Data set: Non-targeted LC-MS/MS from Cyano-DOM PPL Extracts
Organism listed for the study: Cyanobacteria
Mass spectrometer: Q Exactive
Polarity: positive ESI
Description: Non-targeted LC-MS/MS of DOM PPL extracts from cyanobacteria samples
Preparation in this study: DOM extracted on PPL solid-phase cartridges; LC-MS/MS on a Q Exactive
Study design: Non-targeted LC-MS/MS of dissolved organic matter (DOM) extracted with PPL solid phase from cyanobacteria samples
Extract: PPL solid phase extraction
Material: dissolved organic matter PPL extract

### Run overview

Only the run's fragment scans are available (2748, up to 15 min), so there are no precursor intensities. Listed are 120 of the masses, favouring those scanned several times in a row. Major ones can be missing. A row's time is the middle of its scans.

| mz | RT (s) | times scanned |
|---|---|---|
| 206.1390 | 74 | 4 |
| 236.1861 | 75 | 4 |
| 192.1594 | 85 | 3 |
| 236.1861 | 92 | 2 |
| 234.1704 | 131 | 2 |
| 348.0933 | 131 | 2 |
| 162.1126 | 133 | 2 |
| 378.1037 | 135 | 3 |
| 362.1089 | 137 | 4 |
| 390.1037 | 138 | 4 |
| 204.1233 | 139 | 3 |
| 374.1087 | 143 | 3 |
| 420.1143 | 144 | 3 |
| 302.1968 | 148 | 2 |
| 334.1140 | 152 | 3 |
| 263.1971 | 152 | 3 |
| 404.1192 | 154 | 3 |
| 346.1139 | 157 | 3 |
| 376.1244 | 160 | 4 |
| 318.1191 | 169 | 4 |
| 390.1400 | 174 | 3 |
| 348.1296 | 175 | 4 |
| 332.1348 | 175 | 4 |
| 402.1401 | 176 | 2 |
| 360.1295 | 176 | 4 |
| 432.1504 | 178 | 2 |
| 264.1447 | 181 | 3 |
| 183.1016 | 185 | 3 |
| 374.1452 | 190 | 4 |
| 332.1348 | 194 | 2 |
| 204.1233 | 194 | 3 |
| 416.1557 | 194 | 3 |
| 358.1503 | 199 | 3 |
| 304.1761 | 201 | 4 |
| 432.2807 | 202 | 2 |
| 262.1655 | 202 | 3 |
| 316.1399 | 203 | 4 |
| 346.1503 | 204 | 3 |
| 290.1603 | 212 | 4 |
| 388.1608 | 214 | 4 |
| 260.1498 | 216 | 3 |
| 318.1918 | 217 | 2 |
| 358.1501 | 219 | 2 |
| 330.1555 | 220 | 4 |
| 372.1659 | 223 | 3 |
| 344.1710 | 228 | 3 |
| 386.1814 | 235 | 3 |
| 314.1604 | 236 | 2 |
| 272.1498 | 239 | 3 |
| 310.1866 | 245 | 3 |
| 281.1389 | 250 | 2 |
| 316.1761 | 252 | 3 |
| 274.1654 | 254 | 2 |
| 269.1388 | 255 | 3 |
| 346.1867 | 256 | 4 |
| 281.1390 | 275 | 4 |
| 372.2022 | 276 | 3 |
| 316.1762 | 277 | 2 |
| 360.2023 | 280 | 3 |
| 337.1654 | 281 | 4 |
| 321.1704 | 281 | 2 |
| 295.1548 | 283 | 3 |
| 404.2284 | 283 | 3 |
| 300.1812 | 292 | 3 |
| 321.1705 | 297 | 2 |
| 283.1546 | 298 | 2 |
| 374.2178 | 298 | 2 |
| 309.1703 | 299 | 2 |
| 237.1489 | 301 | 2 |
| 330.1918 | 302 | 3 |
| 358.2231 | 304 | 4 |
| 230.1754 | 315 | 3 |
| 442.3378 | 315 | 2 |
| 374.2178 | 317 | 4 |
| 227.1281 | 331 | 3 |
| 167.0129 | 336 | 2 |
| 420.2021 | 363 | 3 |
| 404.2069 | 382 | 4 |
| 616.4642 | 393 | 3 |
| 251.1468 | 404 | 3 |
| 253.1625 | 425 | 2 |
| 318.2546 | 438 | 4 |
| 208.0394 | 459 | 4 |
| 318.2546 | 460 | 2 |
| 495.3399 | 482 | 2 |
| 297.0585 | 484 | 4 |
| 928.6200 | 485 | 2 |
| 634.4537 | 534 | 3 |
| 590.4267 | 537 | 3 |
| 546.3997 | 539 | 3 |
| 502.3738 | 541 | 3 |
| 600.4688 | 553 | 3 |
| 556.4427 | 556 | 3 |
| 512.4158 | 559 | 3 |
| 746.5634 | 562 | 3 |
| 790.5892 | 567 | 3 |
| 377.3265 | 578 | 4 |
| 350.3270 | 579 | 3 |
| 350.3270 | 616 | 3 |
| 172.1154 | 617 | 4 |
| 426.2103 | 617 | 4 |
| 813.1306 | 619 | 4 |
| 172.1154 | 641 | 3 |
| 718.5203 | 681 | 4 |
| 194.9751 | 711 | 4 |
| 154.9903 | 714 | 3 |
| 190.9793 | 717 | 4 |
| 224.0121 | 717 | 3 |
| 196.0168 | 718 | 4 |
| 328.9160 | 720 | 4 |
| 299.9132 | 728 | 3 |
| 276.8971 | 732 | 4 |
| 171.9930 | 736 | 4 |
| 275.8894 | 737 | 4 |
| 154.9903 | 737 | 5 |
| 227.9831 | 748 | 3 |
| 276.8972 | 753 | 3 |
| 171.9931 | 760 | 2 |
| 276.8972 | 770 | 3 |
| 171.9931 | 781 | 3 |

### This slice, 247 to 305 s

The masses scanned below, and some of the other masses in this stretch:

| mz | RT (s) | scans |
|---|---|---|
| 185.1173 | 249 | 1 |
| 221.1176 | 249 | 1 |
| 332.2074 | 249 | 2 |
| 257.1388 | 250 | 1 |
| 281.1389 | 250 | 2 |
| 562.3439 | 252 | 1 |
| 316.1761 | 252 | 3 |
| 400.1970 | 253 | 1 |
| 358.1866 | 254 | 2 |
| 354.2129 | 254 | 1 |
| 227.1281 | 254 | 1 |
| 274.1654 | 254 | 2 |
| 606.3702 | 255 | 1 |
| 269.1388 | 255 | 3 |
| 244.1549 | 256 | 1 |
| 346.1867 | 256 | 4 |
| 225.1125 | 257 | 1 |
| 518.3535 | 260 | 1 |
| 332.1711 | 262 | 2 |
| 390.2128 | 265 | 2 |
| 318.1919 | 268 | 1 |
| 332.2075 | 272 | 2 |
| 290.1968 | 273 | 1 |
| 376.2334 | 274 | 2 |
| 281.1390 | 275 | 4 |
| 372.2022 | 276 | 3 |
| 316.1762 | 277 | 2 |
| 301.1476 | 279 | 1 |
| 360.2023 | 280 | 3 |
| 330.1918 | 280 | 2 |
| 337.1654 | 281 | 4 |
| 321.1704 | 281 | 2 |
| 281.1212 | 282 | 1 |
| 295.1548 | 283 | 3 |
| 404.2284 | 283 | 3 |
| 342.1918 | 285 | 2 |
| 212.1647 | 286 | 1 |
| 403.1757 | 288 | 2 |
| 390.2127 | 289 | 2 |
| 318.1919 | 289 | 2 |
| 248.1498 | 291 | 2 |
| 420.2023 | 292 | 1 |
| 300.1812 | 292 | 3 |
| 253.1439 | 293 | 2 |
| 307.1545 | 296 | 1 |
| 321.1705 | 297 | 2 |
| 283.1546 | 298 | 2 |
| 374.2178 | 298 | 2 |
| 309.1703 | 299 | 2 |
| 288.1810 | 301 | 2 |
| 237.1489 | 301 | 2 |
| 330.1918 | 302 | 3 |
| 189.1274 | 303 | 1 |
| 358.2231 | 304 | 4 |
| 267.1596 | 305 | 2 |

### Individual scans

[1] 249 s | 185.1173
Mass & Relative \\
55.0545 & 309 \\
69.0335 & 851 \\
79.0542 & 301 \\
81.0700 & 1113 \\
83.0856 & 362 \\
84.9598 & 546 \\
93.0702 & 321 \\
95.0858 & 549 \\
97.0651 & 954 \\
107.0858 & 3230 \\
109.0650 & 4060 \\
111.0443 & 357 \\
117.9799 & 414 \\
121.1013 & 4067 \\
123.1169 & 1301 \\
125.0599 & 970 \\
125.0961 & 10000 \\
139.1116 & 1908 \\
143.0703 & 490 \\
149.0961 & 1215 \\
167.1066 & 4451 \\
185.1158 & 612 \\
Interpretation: C10H17O3+; most likely C10H16O3 as [M+H]+. No structure assigned. Confidence 0.87.
Annotated peaks:
  185.1158: precursor
  167.1066: C10H15O2+ (H2O lost)
  149.0961: C10H13O+ (2 H2O lost)
  143.0703: C7H11O3+ (C3H6 lost)
  139.1116: C9H15O+ (CH2O2 lost)
  125.0961: C8H13O+ (C2H4O2 lost)
  125.0599: C7H9O2+ (C3H8O lost)
  123.1169: C9H15+ (CH2O3 lost)
  121.1013: C9H13+ (CH2O2 + H2O lost)
  109.0650: C7H9O+ (C3H8O2 lost)
  107.0858: C8H11+ (C2H6O3 lost)
  97.0651: C6H9O+ (C4H8O2 lost)
  95.0858: C7H11+ (C3H6O3 lost)
  81.0700: C6H9+
  69.0335: C4H5O+
Ranked candidates for C10H16O3 [M+H]+:
  3-isopropenyl-6-oxoheptanoic acid, C=C(C)C(CCC(C)=O)CC(=O)O 14%
  not listed 86%

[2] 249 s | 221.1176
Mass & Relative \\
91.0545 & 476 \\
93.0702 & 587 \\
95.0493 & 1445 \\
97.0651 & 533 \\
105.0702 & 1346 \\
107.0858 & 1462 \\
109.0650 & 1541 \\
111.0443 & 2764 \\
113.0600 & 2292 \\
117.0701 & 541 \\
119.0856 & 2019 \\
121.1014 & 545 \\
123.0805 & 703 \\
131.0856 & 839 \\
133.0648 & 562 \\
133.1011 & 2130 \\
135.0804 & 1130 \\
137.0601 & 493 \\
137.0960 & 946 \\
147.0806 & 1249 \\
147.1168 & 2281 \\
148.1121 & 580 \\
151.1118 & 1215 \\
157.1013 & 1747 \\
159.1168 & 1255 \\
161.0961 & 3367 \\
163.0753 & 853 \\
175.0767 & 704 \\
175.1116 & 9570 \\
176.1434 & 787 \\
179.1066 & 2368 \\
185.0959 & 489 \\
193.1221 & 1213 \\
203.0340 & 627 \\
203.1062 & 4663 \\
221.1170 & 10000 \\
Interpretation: Ion formula C13H17O3+; adduct and structure open. Confidence 1.00.
Annotated peaks:
  221.1170: precursor
  203.1062: C13H15O2+ (H2O lost)
  193.1221: C12H17O2+ (CO lost)
  185.0959: C13H13O+ (2 H2O lost)
  179.1066: C11H15O2+ (C2H2O lost)
  175.1116: C12H15O+ (CH2O2 lost)
  163.0753: C10H11O2+ (C3H6O lost)
  161.0961: C11H13O+ (C2H4O2 lost)
  159.1168: C12H15+ (CH2O3 lost)
  157.1013: C12H13+ (CH2O2 + H2O lost)
  151.1118: C10H15O+ (C3H2O2 lost)
  147.1168: C11H15+ (C2H2O3 lost)
  147.0806: C10H11O+ (C3H6O2 lost)
  137.0960: C9H13O+ (C4H4O2 lost)
  137.0601: C8H9O2+ (C5H8O lost)
  135.0804: C9H11O+ (C4H6O2 lost)
  133.1011: C10H13+ (C3H4O3 lost)
  133.0648: C9H9O+ (C4H8O2 lost)
  131.0856: C10H11+ (C3H6O3 lost)
  123.0805: C8H11O+ (C5H6O2 lost)
  121.1014: C9H13+
  119.0856: C9H11+
  117.0701: C9H9+
  113.0600: C6H9O2+
  111.0443: C6H7O2+
  109.0650: C7H9O+
  107.0858: C8H11+
  105.0702: C8H9+
  97.0651: C6H9O+
  95.0493: C6H7O+
  93.0702: C7H9+
  91.0545: C7H7+

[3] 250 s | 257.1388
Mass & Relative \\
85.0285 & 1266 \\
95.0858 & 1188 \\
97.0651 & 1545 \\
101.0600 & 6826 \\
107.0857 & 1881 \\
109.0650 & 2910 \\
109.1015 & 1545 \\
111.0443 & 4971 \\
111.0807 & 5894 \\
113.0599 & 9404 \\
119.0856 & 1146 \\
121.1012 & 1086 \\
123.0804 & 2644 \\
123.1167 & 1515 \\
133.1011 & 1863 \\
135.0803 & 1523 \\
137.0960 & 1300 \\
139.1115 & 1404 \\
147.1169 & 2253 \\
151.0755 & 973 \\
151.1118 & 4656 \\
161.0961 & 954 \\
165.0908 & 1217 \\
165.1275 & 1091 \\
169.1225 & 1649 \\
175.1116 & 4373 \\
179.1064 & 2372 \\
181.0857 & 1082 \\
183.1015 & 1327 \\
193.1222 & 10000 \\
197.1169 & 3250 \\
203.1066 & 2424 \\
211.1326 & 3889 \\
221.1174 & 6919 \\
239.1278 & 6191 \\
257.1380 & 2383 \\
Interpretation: Ion formula C13H21O5+; adduct and structure open. Confidence 0.99.
Annotated peaks:
  257.1380: precursor
  239.1278: C13H19O4+ (H2O lost)
  221.1174: C13H17O3+ (2 H2O lost)
  211.1326: C12H19O3+ (CH2O2 lost)
  203.1066: C13H15O2+ (3 H2O lost)
  197.1169: C11H17O3+ (C2H4O2 lost)
  193.1222: C12H17O2+ (CH2O2 + H2O lost)
  183.1015: C10H15O3+ (C3H6O2 lost)
  181.0857: C10H13O3+ (C3H8O2 lost)
  179.1064: C11H15O2+ (C2H6O3 lost)
  175.1116: C12H15O+
  169.1225: C10H17O2+ (C3H4O3 lost)
  165.1275: C11H17O+ (C2H4O4 lost)
  165.0908: C10H13O2+ (C3H8O3 lost)
  161.0961: C11H13O+
  151.1118: C10H15O+
  151.0755: C9H11O2+
  147.1169: C11H15+
  139.1115: C9H15O+
  137.0960: C9H13O+
  135.0803: C9H11O+
  133.1011: C10H13+
  123.1167: C9H15+
  123.0804: C8H11O+
  121.1012: C9H13+
  119.0856: C9H11+
  113.0599: C6H9O2+
  111.0807: C7H11O+
  111.0443: C6H7O2+
  109.1015: C8H13+
  109.0650: C7H9O+
  107.0857: C8H11+
  101.0600: C5H9O2+
  97.0651: C6H9O+
  95.0858: C7H11+
  85.0285: C4H5O2+

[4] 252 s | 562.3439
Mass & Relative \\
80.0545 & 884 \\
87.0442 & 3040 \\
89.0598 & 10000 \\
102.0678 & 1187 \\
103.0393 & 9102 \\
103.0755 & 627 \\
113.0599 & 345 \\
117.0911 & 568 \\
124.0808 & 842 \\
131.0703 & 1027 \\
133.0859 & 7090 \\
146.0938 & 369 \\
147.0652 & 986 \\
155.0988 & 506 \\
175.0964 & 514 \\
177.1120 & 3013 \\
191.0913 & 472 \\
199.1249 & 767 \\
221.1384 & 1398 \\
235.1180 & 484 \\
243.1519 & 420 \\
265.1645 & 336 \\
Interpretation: C24H52NO13+; most likely C24H48O13 as [M+NH4]+. No structure assigned. Confidence 0.98. Likely class: Carboxylic acids and derivatives.
Annotated peaks:
  235.1180: C10H19O6+
  221.1384: C10H21O5+
  191.0913: C8H15O5+
  177.1120: C8H17O4+
  175.0964: C8H15O4+
  147.0652: C6H11O4+
  133.0859: C6H13O3+
  131.0703: C6H11O3+
  117.0911: C6H13O2+
  103.0755: C5H11O2+
  103.0393: C4H7O3+
  89.0598: C4H9O2+
  87.0442: C4H7O2+
Ranked candidates for C24H48O13 [M+NH4]+:
  CCOC(=O)COCCOCCOCCOCCOCCOCCOCCOCCOCCOCCO (in silico) 19%
  COC(=O)CCOCCOCCOCCOCCOCCOCCOCCOCCOCCOCCO 3%
  not listed 78%

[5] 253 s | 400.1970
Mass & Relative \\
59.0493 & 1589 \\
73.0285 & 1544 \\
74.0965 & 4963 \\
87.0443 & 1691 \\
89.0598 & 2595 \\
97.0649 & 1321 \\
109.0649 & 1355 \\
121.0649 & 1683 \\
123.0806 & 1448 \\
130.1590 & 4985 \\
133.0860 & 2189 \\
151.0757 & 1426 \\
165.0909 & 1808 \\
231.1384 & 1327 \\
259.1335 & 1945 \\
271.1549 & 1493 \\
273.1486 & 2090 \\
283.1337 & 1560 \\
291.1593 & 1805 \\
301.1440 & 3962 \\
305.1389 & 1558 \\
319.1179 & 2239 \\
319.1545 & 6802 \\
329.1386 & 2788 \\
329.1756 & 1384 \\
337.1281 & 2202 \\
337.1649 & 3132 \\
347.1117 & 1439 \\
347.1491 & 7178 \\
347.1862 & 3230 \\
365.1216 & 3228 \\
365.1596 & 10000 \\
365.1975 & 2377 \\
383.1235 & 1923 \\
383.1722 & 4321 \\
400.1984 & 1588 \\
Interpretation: Ion formula C19H30NO8+; adduct and structure open. Confidence 1.00.
Annotated peaks:
  400.1984: precursor
  383.1722: C19H27O8+ (NH3 lost)
  365.1596: C19H25O7+ (H2O + NH3 lost)
  347.1491: C19H23O6+ (2 H2O + NH3 lost)
  337.1649: C18H25O6+ (CH5NO2 lost)
  337.1281: C17H21O7+
  329.1386: C19H21O5+
  319.1545: C18H23O5+
  319.1179: C17H19O6+
  305.1389: C17H21O5+
  301.1440: C18H21O4+
  291.1593: C17H23O4+
  283.1337: C18H19O3+
  273.1486: C17H21O3+
  271.1549: C14H23O5+
  259.1335: C16H19O3+
  231.1384: C15H19O2+
  165.0909: C10H13O2+
  151.0757: C9H11O2+
  133.0860: C6H13O3+
  123.0806: C8H11O+
  121.0649: C8H9O+
  109.0649: C7H9O+
  97.0649: C6H9O+
  89.0598: C4H9O2+
  87.0443: C4H7O2+
  73.0285: C3H5O2+
  59.0493: C3H7O+

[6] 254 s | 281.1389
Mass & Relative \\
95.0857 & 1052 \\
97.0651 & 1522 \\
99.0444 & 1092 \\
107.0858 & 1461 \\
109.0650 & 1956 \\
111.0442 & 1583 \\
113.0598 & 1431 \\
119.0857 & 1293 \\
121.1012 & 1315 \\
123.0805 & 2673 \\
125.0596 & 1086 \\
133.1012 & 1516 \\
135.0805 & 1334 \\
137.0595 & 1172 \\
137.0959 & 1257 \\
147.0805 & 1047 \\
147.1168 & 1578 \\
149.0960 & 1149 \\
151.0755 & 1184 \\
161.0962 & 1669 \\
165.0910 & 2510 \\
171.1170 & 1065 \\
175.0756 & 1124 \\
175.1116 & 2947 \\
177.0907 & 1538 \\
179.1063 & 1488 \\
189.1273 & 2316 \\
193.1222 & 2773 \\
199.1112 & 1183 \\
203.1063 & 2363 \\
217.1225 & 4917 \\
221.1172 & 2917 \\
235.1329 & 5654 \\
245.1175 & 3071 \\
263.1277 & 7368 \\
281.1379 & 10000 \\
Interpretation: Ion formula C15H21O5+; adduct and structure open. Confidence 1.00.
Annotated peaks:
  281.1379: precursor
  263.1277: C15H19O4+ (H2O lost)
  245.1175: C15H17O3+ (2 H2O lost)
  235.1329: C14H19O3+ (CH2O2 lost)
  221.1172: C13H17O3+ (C2H4O2 lost)
  217.1225: C14H17O2+ (CH2O2 + H2O lost)
  203.1063: C13H15O2+ (C2H6O3 lost)
  199.1112: C14H15O+
  193.1222: C12H17O2+ (C3H4O3 lost)
  189.1273: C13H17O+ (C2H4O4 lost)
  179.1063: C11H15O2+
  177.0907: C11H13O2+
  175.1116: C12H15O+
  175.0756: C11H11O2+
  171.1170: C13H15+
  165.0910: C10H13O2+
  161.0962: C11H13O+
  151.0755: C9H11O2+
  149.0960: C10H13O+
  147.1168: C11H15+
  147.0805: C10H11O+
  137.0959: C9H13O+
  137.0595: C8H9O2+
  135.0805: C9H11O+
  133.1012: C10H13+
  125.0596: C7H9O2+
  123.0805: C8H11O+
  121.1012: C9H13+
  119.0857: C9H11+
  113.0598: C6H9O2+
  111.0442: C6H7O2+
  109.0650: C7H9O+
  107.0858: C8H11+
  99.0444: C5H7O2+
  97.0651: C6H9O+
  95.0857: C7H11+

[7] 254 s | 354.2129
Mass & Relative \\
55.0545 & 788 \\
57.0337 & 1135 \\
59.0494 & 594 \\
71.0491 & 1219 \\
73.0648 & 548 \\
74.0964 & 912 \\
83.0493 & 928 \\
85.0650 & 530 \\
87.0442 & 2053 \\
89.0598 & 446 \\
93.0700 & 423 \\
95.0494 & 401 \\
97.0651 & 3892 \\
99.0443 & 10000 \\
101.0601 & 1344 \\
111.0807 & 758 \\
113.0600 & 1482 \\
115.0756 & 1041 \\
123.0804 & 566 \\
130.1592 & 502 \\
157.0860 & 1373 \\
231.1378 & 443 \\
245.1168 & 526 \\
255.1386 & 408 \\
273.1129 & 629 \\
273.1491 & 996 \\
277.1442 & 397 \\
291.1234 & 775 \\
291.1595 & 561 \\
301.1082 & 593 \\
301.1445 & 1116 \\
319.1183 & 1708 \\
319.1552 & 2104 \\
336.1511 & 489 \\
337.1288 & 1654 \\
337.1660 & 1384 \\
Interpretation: C15H32NO8+; most likely C15H28O8 as [M+NH4]+. No structure assigned. Confidence 0.95.
Annotated peaks:
  157.0860: C8H13O3+
  123.0804: C8H11O+
  115.0756: C6H11O2+
  113.0600: C6H9O2+
  111.0807: C7H11O+
  101.0601: C5H9O2+
  99.0443: C5H7O2+
  97.0651: C6H9O+
  95.0494: C6H7O+
  93.0700: C7H9+
  89.0598: C4H9O2+
  87.0442: C4H7O2+
  85.0650: C5H9O+
  83.0493: C5H7O+
  73.0648: C4H9O+
  71.0491: C4H7O+
  59.0494: C3H7O+
  57.0337: C3H5O+
  55.0545: C4H7+

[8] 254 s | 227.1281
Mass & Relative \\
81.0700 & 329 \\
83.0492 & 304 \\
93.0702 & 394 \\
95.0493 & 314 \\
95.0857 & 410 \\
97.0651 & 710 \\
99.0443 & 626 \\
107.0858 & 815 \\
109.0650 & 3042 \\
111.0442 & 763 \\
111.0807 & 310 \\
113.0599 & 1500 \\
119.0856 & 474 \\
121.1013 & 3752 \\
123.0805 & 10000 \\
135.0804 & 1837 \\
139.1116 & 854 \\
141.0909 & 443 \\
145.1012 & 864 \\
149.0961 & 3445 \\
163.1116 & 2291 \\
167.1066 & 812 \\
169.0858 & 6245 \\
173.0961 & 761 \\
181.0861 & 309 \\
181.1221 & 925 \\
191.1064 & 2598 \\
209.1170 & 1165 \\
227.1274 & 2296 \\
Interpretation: Ion formula C12H19O4+; adduct and structure open. Confidence 1.00.
Annotated peaks:
  227.1274: precursor
  209.1170: C12H17O3+ (H2O lost)
  191.1064: C12H15O2+ (2 H2O lost)
  181.1221: C11H17O2+ (CH2O2 lost)
  173.0961: C12H13O+ (3 H2O lost)
  169.0858: C9H13O3+ (C3H6O lost)
  167.1066: C10H15O2+ (C2H4O2 lost)
  163.1116: C11H15O+ (CH2O2 + H2O lost)
  149.0961: C10H13O+ (C2H6O3 lost)
  145.1012: C11H13+
  141.0909: C8H13O2+ (C4H6O2 lost)
  139.1116: C9H15O+ (C3H4O3 lost)
  135.0804: C9H11O+ (C3H8O3 lost)
  123.0805: C8H11O+
  121.1013: C9H13+
  119.0856: C9H11+
  113.0599: C6H9O2+
  111.0442: C6H7O2+
  109.0650: C7H9O+
  107.0858: C8H11+
  99.0443: C5H7O2+
  97.0651: C6H9O+
  95.0857: C7H11+

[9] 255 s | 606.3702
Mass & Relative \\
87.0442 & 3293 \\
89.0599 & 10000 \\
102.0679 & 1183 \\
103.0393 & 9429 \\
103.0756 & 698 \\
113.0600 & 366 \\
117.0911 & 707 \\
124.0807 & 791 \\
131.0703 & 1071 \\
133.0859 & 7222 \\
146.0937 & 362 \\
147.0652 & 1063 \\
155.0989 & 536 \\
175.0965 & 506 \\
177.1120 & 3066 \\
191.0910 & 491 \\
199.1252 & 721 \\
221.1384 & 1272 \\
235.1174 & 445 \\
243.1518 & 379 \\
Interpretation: C26H56NO14+; most likely C26H52O14 as [M+NH4]+. No structure assigned. Confidence 0.98.
Annotated peaks:
  235.1174: C10H19O6+
  221.1384: C10H21O5+
  191.0910: C8H15O5+
  177.1120: C8H17O4+
  175.0965: C8H15O4+
  147.0652: C6H11O4+
  133.0859: C6H13O3+
  131.0703: C6H11O3+
  117.0911: C6H13O2+
  103.0756: C5H11O2+
  103.0393: C4H7O3+
  89.0599: C4H9O2+
  87.0442: C4H7O2+
Ranked candidates for C26H52O14 [M+NH4]+:
  CCOC(=O)COCCOCCOCCOCCOCCOCCOCCOCCOCCOCCOCCO (in silico) 11%
  COC(=O)CCOCCOCCOCCOCCOCCOCCOCCOCCOCCOCCOCCO 6%
  not listed 83%

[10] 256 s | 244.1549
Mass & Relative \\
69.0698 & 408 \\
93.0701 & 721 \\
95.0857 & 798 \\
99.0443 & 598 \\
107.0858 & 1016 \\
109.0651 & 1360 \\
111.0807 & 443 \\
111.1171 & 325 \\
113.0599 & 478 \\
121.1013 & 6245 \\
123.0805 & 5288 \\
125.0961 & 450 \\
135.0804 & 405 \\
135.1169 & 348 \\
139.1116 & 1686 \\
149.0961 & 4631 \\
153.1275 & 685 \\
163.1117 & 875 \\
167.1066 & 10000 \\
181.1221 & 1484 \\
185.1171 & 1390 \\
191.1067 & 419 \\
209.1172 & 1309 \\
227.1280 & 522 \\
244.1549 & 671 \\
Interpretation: Ion formula C12H22NO4+; adduct and structure open. Confidence 1.00.
Annotated peaks:
  244.1549: precursor
  227.1280: C12H19O4+ (NH3 lost)
  209.1172: C12H17O3+ (H2O + NH3 lost)
  191.1067: C12H15O2+ (2 H2O + NH3 lost)
  185.1171: C10H17O3+ (C2H5NO lost)
  181.1221: C11H17O2+ (CH5NO2 lost)
  167.1066: C10H15O2+ (C2H7NO2 lost)
  163.1117: C11H15O+
  153.1275: C10H17O+ (C2H5NO3 lost)
  149.0961: C10H13O+
  139.1116: C9H15O+
  135.0804: C9H11O+
  125.0961: C8H13O+
  123.0805: C8H11O+
  121.1013: C9H13+
  113.0599: C6H9O2+
  111.0807: C7H11O+
  109.0651: C7H9O+
  107.0858: C8H11+
  99.0443: C5H7O2+
  95.0857: C7H11+
  93.0701: C7H9+
  69.0698: C5H9+

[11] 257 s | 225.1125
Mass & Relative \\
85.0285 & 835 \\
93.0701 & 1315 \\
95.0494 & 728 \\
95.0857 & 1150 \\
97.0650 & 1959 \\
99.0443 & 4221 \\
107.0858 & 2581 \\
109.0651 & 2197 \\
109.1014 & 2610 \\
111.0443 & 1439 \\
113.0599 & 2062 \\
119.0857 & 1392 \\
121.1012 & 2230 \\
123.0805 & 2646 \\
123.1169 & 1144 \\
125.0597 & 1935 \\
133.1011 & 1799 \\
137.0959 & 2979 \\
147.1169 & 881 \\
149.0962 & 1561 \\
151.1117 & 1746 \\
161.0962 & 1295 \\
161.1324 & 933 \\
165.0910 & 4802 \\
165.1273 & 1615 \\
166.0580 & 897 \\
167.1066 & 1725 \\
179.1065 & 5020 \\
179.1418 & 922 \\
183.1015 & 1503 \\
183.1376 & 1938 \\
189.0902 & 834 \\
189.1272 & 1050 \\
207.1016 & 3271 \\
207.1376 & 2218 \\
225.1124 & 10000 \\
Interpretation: Ion formula C12H17O4+; adduct and structure open. Confidence 1.00.
Annotated peaks:
  225.1124: precursor
  207.1016: C12H15O3+ (H2O lost)
  189.0902: C12H13O2+ (2 H2O lost)
  183.1015: C10H15O3+ (C2H2O lost)
  179.1065: C11H15O2+ (CH2O2 lost)
  167.1066: C10H15O2+ (C2H2O2 lost)
  165.0910: C10H13O2+ (C2H4O2 lost)
  161.0962: C11H13O+ (CH2O2 + H2O lost)
  151.1117: C10H15O+ (C2H2O3 lost)
  149.0962: C10H13O+ (C2H4O3 lost)
  147.1169: C11H15+ (CH2O4 lost)
  137.0959: C9H13O+ (C3H4O3 lost)
  133.1011: C10H13+ (C2H4O4 lost)
  125.0597: C7H9O2+
  123.1169: C9H15+
  123.0805: C8H11O+
  121.1012: C9H13+
  119.0857: C9H11+
  113.0599: C6H9O2+
  111.0443: C6H7O2+
  109.1014: C8H13+
  109.0651: C7H9O+
  107.0858: C8H11+
  99.0443: C5H7O2+
  97.0650: C6H9O+
  95.0857: C7H11+
  95.0494: C6H7O+
  93.0701: C7H9+
  85.0285: C4H5O2+

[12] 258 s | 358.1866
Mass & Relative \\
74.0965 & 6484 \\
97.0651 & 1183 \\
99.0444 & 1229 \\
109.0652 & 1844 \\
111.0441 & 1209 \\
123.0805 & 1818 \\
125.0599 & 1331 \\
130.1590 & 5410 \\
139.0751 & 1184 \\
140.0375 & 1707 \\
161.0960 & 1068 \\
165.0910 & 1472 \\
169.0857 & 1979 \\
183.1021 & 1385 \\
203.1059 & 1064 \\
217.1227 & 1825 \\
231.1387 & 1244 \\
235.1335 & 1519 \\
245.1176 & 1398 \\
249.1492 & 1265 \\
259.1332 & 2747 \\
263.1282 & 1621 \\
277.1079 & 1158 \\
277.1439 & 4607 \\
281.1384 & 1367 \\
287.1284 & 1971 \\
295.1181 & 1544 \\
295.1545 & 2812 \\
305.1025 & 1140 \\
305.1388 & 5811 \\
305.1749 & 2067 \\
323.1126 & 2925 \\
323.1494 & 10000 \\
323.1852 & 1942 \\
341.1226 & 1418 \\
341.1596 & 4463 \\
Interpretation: Ion formula C17H28NO7+; adduct and structure open. Confidence 1.00.
Annotated peaks:
  341.1596: C17H25O7+ (NH3 lost)
  323.1494: C17H23O6+ (H2O + NH3 lost)
  305.1388: C17H21O5+ (2 H2O + NH3 lost)
  295.1545: C16H23O5+ (CH5NO2 lost)
  295.1181: C15H19O6+
  287.1284: C17H19O4+
  281.1384: C15H21O5+ (C2H7NO2 lost)
  277.1439: C16H21O4+
  277.1079: C15H17O5+
  263.1282: C15H19O4+
  259.1332: C16H19O3+
  249.1492: C15H21O3+
  245.1176: C15H17O3+
  235.1335: C14H19O3+
  231.1387: C15H19O2+
  217.1227: C14H17O2+
  183.1021: C10H15O3+
  169.0857: C9H13O3+
  165.0910: C10H13O2+
  161.0960: C11H13O+
  139.0751: C8H11O2+
  125.0599: C7H9O2+
  123.0805: C8H11O+
  111.0441: C6H7O2+
  109.0652: C7H9O+
  99.0444: C5H7O2+
  97.0651: C6H9O+

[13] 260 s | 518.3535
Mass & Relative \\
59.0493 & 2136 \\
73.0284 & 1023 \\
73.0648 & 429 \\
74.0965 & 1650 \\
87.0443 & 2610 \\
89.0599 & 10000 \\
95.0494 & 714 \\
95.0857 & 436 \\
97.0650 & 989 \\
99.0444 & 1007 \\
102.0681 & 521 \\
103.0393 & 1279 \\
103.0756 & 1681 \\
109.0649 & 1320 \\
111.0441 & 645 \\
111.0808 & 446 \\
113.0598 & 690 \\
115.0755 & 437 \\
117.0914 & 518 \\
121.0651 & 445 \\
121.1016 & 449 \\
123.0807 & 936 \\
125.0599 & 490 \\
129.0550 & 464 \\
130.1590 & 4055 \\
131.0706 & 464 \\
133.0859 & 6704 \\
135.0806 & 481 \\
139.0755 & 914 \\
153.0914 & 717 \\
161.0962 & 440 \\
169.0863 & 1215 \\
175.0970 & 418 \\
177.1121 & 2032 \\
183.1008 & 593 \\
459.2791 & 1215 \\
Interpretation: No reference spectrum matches. Candidate ion formulas, none certain: C27H52NO6S+, score 0.11. Neutral losses: C3H9N to 459.2791. Fragments with one fitting formula: 130.1590 C8H20N+, 117.0914 C6H13O2+, 103.0393 C4H7O3+, 99.0444 C5H7O2+, 89.0599 C4H9O2+, 87.0443 C4H7O2+, 74.0965 C4H12N+, 73.0284 C3H5O2+, 59.0493 C3H7O+. Commonly read as 89.0599 (polyethylene glycol unit), though other structures fit.

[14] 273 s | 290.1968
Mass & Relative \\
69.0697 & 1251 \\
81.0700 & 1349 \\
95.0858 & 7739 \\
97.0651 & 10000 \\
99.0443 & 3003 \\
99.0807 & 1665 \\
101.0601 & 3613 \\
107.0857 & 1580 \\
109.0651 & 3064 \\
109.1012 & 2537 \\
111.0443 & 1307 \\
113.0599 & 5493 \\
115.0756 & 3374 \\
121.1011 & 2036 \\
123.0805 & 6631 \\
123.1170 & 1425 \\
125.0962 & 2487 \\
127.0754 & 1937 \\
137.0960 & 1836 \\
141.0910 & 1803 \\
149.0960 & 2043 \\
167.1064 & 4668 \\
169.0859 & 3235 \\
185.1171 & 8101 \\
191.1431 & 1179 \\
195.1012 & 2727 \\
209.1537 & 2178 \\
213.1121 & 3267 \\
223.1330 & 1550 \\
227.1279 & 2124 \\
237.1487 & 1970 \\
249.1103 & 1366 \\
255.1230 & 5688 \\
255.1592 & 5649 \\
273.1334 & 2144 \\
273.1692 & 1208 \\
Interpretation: C14H28NO5+; most likely C14H24O5 as [M+NH4]+. No structure assigned. Confidence 0.90.
Annotated peaks:
  273.1692: C14H25O5+ (NH3 lost)
  255.1592: C14H23O4+ (H2O + NH3 lost)
  237.1487: C14H21O3+ (2 H2O + NH3 lost)
  227.1279: C12H19O4+
  223.1330: C13H19O3+
  213.1121: C11H17O4+
  209.1537: C13H21O2+
  195.1012: C11H15O3+
  191.1431: C13H19O+
  185.1171: C10H17O3+
  149.0960: C10H13O+
  141.0910: C8H13O2+
  137.0960: C9H13O+
  127.0754: C7H11O2+
  125.0962: C8H13O+
  123.1170: C9H15+
  123.0805: C8H11O+
  121.1011: C9H13+
  115.0756: C6H11O2+
  113.0599: C6H9O2+
  111.0443: C6H7O2+
  109.1012: C8H13+
  109.0651: C7H9O+
  107.0857: C8H11+
  101.0601: C5H9O2+
  99.0807: C6H11O+
  99.0443: C5H7O2+
  97.0651: C6H9O+
  95.0858: C7H11+
  81.0700: C6H9+
  69.0697: C5H9+

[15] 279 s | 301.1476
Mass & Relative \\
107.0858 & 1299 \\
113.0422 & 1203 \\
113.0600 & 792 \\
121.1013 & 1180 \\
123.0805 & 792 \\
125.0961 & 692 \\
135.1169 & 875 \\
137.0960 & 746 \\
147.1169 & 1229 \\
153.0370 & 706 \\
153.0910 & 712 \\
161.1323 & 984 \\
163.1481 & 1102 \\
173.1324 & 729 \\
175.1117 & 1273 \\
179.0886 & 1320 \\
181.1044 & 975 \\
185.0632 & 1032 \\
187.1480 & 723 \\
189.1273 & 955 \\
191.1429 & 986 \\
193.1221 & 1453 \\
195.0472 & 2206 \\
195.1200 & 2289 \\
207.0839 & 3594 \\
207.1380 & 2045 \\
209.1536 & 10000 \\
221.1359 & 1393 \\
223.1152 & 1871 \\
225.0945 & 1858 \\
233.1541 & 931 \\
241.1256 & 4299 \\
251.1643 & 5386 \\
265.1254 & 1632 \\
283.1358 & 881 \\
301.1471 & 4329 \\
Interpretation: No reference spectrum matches. Candidate ion formulas, none certain: C15H25O4S+, score 0.86. Under C15H25O4S+: assigned product ions: 283.1358 C15H23O3S+, 265.1254 C15H21O2S+, 251.1643 C15H23O3+, 241.1256 C13H21O2S+, 233.1541 C15H21O2+, 225.0945 C12H17O2S+, 223.1152 C13H19OS+, 209.1536 C13H21O2+, 207.1380 C13H19O2+, 207.0839 C12H15OS+, 195.1200 C12H19S+, 193.1221 C12H17O2+, 191.1429 C13H19O+, 189.1273 C13H17O+, 187.1480 C14H19+, 185.0632 C9H13O2S+, 181.1044 C11H17S+, 179.0886 C11H15S+, 175.1117 C12H15O+, 173.1324 C13H17+, 163.1481 C12H19+, 161.1323 C12H17+, 153.0910 C9H13O2+, 153.0370 C8H9OS+, 147.1169 C11H15+, 137.0960 C9H13O+, 135.1169 C10H15+, 125.0961 C8H13O+, 123.0805 C8H11O+, 121.1013 C9H13+, 113.0600 C6H9O2+, 113.0422 C6H9S+, 107.0858 C8H11+. Neutral losses: 2 H2O to 265.1254, C2H4O2 to 241.1256.

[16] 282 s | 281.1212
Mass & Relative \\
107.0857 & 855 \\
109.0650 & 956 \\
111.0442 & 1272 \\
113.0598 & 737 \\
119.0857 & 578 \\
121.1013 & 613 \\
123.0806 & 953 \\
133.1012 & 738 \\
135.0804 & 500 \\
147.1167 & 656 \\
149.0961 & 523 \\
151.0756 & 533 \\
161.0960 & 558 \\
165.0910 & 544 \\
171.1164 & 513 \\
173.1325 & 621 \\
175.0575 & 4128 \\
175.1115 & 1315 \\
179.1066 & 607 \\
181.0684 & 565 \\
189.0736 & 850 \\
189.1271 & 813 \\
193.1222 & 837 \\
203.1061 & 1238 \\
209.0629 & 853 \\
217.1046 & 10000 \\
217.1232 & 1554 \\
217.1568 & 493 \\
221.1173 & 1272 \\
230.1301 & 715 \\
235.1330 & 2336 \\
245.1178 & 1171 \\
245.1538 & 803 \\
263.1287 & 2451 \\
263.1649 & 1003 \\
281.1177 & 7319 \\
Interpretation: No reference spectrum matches. Candidate ion formulas, none certain: C15H21O3S+, score 0.51. Under C15H21O3S+: peaks explained: 245.1178 C15H17O3+, 235.1330 C14H19O3+, 221.1173 C13H17O3+, 217.1232 C14H17O2+, 217.1046 C14H17S+, 209.0629 C11H13O2S+, 203.1061 C13H15O2+, 193.1222 C12H17O2+, 189.1271 C13H17O+, 189.0736 C12H13S+, 181.0684 C10H13OS+, 179.1066 C11H15O2+, 175.1115 C12H15O+, 175.0575 C11H11S+, 173.1325 C13H17+, 171.1164 C13H15+, 165.0910 C10H13O2+, 161.0960 C11H13O+, 151.0756 C9H11O2+, 149.0961 C10H13O+, 147.1167 C11H15+, 135.0804 C9H11O+, 133.1012 C10H13+, 123.0806 C8H11O+, 121.1013 C9H13+, 119.0857 C9H11+, 113.0598 C6H9O2+, 111.0442 C6H7O2+, 109.0650 C7H9O+, 107.0857 C8H11+. Neutral losses: CH2O2 + H2O to 217.1046.

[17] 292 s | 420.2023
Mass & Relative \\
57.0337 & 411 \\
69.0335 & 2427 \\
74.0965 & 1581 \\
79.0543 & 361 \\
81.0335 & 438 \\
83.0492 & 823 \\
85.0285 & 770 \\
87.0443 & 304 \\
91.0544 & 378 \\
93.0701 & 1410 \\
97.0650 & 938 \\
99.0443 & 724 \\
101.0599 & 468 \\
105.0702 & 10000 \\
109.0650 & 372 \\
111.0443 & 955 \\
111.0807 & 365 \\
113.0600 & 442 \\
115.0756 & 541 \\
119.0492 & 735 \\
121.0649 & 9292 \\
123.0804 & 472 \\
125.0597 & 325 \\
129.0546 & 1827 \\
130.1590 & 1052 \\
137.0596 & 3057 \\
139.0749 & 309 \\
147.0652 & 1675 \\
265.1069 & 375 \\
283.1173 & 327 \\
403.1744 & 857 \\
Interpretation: C22H30NO7+; most likely C22H26O7 as [M+NH4]+. No structure assigned. Confidence 0.87.
Annotated peaks:
  403.1744: C22H27O7+ (NH3 lost)
  147.0652: C6H11O4+
  137.0596: C8H9O2+
  129.0546: C6H9O3+
  123.0804: C8H11O+
  121.0649: C8H9O+
  119.0492: C8H7O+
  115.0756: C6H11O2+
  113.0600: C6H9O2+
  111.0443: C6H7O2+
  105.0702: C8H9+
  101.0599: C5H9O2+
  99.0443: C5H7O2+
  97.0650: C6H9O+
  93.0701: C7H9+
  85.0285: C4H5O2+
  83.0492: C5H7O+
  81.0335: C5H5O+
  69.0335: C4H5O+
  57.0337: C3H5O+

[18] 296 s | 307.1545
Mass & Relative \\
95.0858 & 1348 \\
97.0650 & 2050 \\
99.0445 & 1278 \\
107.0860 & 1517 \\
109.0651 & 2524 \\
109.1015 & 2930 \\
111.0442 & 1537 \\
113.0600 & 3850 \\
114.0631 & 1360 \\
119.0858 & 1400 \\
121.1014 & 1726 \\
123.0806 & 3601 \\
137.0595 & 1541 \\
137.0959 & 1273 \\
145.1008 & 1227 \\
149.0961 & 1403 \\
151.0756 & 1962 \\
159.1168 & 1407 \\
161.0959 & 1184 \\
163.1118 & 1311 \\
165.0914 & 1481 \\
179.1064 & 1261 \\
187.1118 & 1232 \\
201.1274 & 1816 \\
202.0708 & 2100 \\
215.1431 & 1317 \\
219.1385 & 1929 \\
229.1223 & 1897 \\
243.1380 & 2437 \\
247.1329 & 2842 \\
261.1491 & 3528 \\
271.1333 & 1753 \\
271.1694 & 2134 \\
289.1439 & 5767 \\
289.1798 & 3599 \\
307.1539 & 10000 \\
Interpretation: Tentatively Tenulin, CC1CC2OC(=O)C3(C)C2C(OC3(C)O)C2(C)C(=O)C=CC12 (C17H22O5, [M+H]+). Confidence 0.67.
Annotated peaks:
  307.1539: precursor
  289.1439: C17H21O4+ (H2O lost)
  271.1333: C17H19O3+ (2 H2O lost)
  261.1491: C16H21O3+ (CH2O2 lost)
  247.1329: C15H19O3+ (C2H4O2 lost)
  243.1380: C16H19O2+ (CH2O2 + H2O lost)
  229.1223: C15H17O2+ (C2H6O3 lost)
  219.1385: C14H19O2+ (C3H4O3 lost)
  215.1431: C15H19O+ (C2H4O4 lost)
  201.1274: C14H17O+
  187.1118: C13H15O+
  179.1064: C11H15O2+
  165.0914: C10H13O2+
  163.1118: C11H15O+
  161.0959: C11H13O+
  159.1168: C12H15+
  151.0756: C9H11O2+
  149.0961: C10H13O+
  145.1008: C11H13+
  137.0959: C9H13O+
  137.0595: C8H9O2+
  123.0806: C8H11O+
  121.1014: C9H13+
  119.0858: C9H11+
  113.0600: C6H9O2+
  111.0442: C6H7O2+
  109.1015: C8H13+
  109.0651: C7H9O+
  107.0860: C8H11+
  99.0445: C5H7O2+
  97.0650: C6H9O+
  95.0858: C7H11+
Ranked candidates for C17H22O5 [M+H]+:
  Tenulin, CC1CC2OC(=O)C3(C)C2C(OC3(C)O)C2(C)C(=O)C=CC12 67%
  CC1CCC23C4C(=O)OC2(C1)OC1OC(=O)C4C1(C)C3(C)C 3%
  not listed 30%

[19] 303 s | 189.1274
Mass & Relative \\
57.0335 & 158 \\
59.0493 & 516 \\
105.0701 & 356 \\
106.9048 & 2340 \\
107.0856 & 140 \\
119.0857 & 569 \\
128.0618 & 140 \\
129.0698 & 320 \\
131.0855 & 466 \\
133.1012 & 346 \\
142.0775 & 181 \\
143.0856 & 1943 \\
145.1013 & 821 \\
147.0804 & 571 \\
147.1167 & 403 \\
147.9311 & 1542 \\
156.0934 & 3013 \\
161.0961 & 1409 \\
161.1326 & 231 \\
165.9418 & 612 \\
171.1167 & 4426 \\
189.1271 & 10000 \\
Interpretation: Tentative composition C13H17O+. Confidence 0.86.
Annotated peaks:
  189.1271: precursor
  171.1167: C13H15+ (H2O lost)
  161.1326: C12H17+ (CO lost)
  161.0961: C11H13O+ (C2H4 lost)
  156.0934: C12H12+•
  147.1167: C11H15+ (C2H2O lost)
  147.0804: C10H11O+ (C3H6 lost)
  145.1013: C11H13+ (C2H4O lost)
  143.0856: C11H11+ (C2H6O lost)
  133.1012: C10H13+ (C3H4O lost)
  131.0855: C10H11+ (C3H6O lost)
  129.0698: C10H9+ (C3H8O lost)
  119.0857: C9H11+ (C4H6O lost)
  105.0701: C8H9+ (C5H8O lost)
  59.0493: C3H7O+

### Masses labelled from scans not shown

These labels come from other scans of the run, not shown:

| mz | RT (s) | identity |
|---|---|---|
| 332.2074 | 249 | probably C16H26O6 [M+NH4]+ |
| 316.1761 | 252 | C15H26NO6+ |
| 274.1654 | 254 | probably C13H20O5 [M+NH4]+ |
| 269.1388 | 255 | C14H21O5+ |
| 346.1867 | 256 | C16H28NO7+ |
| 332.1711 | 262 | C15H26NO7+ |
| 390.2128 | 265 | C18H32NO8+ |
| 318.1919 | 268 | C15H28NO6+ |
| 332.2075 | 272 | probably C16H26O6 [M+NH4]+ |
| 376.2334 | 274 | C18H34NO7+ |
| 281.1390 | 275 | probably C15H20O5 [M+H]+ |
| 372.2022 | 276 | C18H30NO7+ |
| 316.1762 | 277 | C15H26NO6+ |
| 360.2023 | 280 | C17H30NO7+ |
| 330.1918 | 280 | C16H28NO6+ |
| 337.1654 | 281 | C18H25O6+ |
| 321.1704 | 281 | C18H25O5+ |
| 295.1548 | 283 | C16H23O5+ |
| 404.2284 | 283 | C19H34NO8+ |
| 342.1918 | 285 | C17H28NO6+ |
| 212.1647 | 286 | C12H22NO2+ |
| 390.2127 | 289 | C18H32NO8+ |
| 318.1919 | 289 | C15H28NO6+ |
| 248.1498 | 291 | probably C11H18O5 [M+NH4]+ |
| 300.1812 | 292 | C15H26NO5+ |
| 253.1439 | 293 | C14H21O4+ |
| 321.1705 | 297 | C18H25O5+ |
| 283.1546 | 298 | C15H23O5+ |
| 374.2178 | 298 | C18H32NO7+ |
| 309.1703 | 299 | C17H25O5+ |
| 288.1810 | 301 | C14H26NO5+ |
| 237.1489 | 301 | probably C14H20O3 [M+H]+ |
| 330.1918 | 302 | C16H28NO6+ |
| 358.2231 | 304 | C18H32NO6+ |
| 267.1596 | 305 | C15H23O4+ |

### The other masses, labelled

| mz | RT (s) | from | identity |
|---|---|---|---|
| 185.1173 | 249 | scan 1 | probably C10H16O3 [M+H]+ |
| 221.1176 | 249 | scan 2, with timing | probably [M+H-2H2O]+ of the molecule that gives 274.1654 (C13H20O5) |
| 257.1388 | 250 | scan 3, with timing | probably [M+H]+ of the molecule that gives 274.1654 (C13H20O5) |
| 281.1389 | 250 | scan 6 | C15H21O5+ |
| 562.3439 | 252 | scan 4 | probably C24H48O13 [M+NH4]+, in a PEG-type series, so probably a contaminant |
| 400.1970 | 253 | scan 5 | C19H30NO8+ |
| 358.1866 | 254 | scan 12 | C17H28NO7+ |
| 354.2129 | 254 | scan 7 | probably C15H28O8 [M+NH4]+ |
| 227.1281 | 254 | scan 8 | C12H19O4+ |
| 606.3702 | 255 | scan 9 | probably C26H52O14 [M+NH4]+, in a PEG-type series, so probably a contaminant |
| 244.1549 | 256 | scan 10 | C12H22NO4+ |
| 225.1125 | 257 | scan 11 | C12H17O4+ |
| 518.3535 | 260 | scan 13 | not assigned |
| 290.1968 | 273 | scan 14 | probably C14H24O5 [M+NH4]+ |
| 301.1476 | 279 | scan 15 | not assigned |
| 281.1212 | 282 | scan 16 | not assigned |
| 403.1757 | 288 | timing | probably [M+H]+ of the molecule that gives 420.2023 (C22H26O7) |
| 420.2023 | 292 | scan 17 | probably C22H26O7 [M+NH4]+ |
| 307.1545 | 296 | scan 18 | tentatively Tenulin, C17H22O5 [M+H]+ |
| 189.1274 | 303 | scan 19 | tentatively C13H17O+ |

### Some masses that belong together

- At 254 s, 3 masses probably come from one molecule, C13H20O5: 274.1654 [M+NH4]+, 257.1388 [M+H]+ and 221.1176 [M+H-2H2O]+.
- At 292 s, 2 masses probably come from one molecule, C22H26O7: 420.2023 [M+NH4]+ and 403.1757 [M+H]+.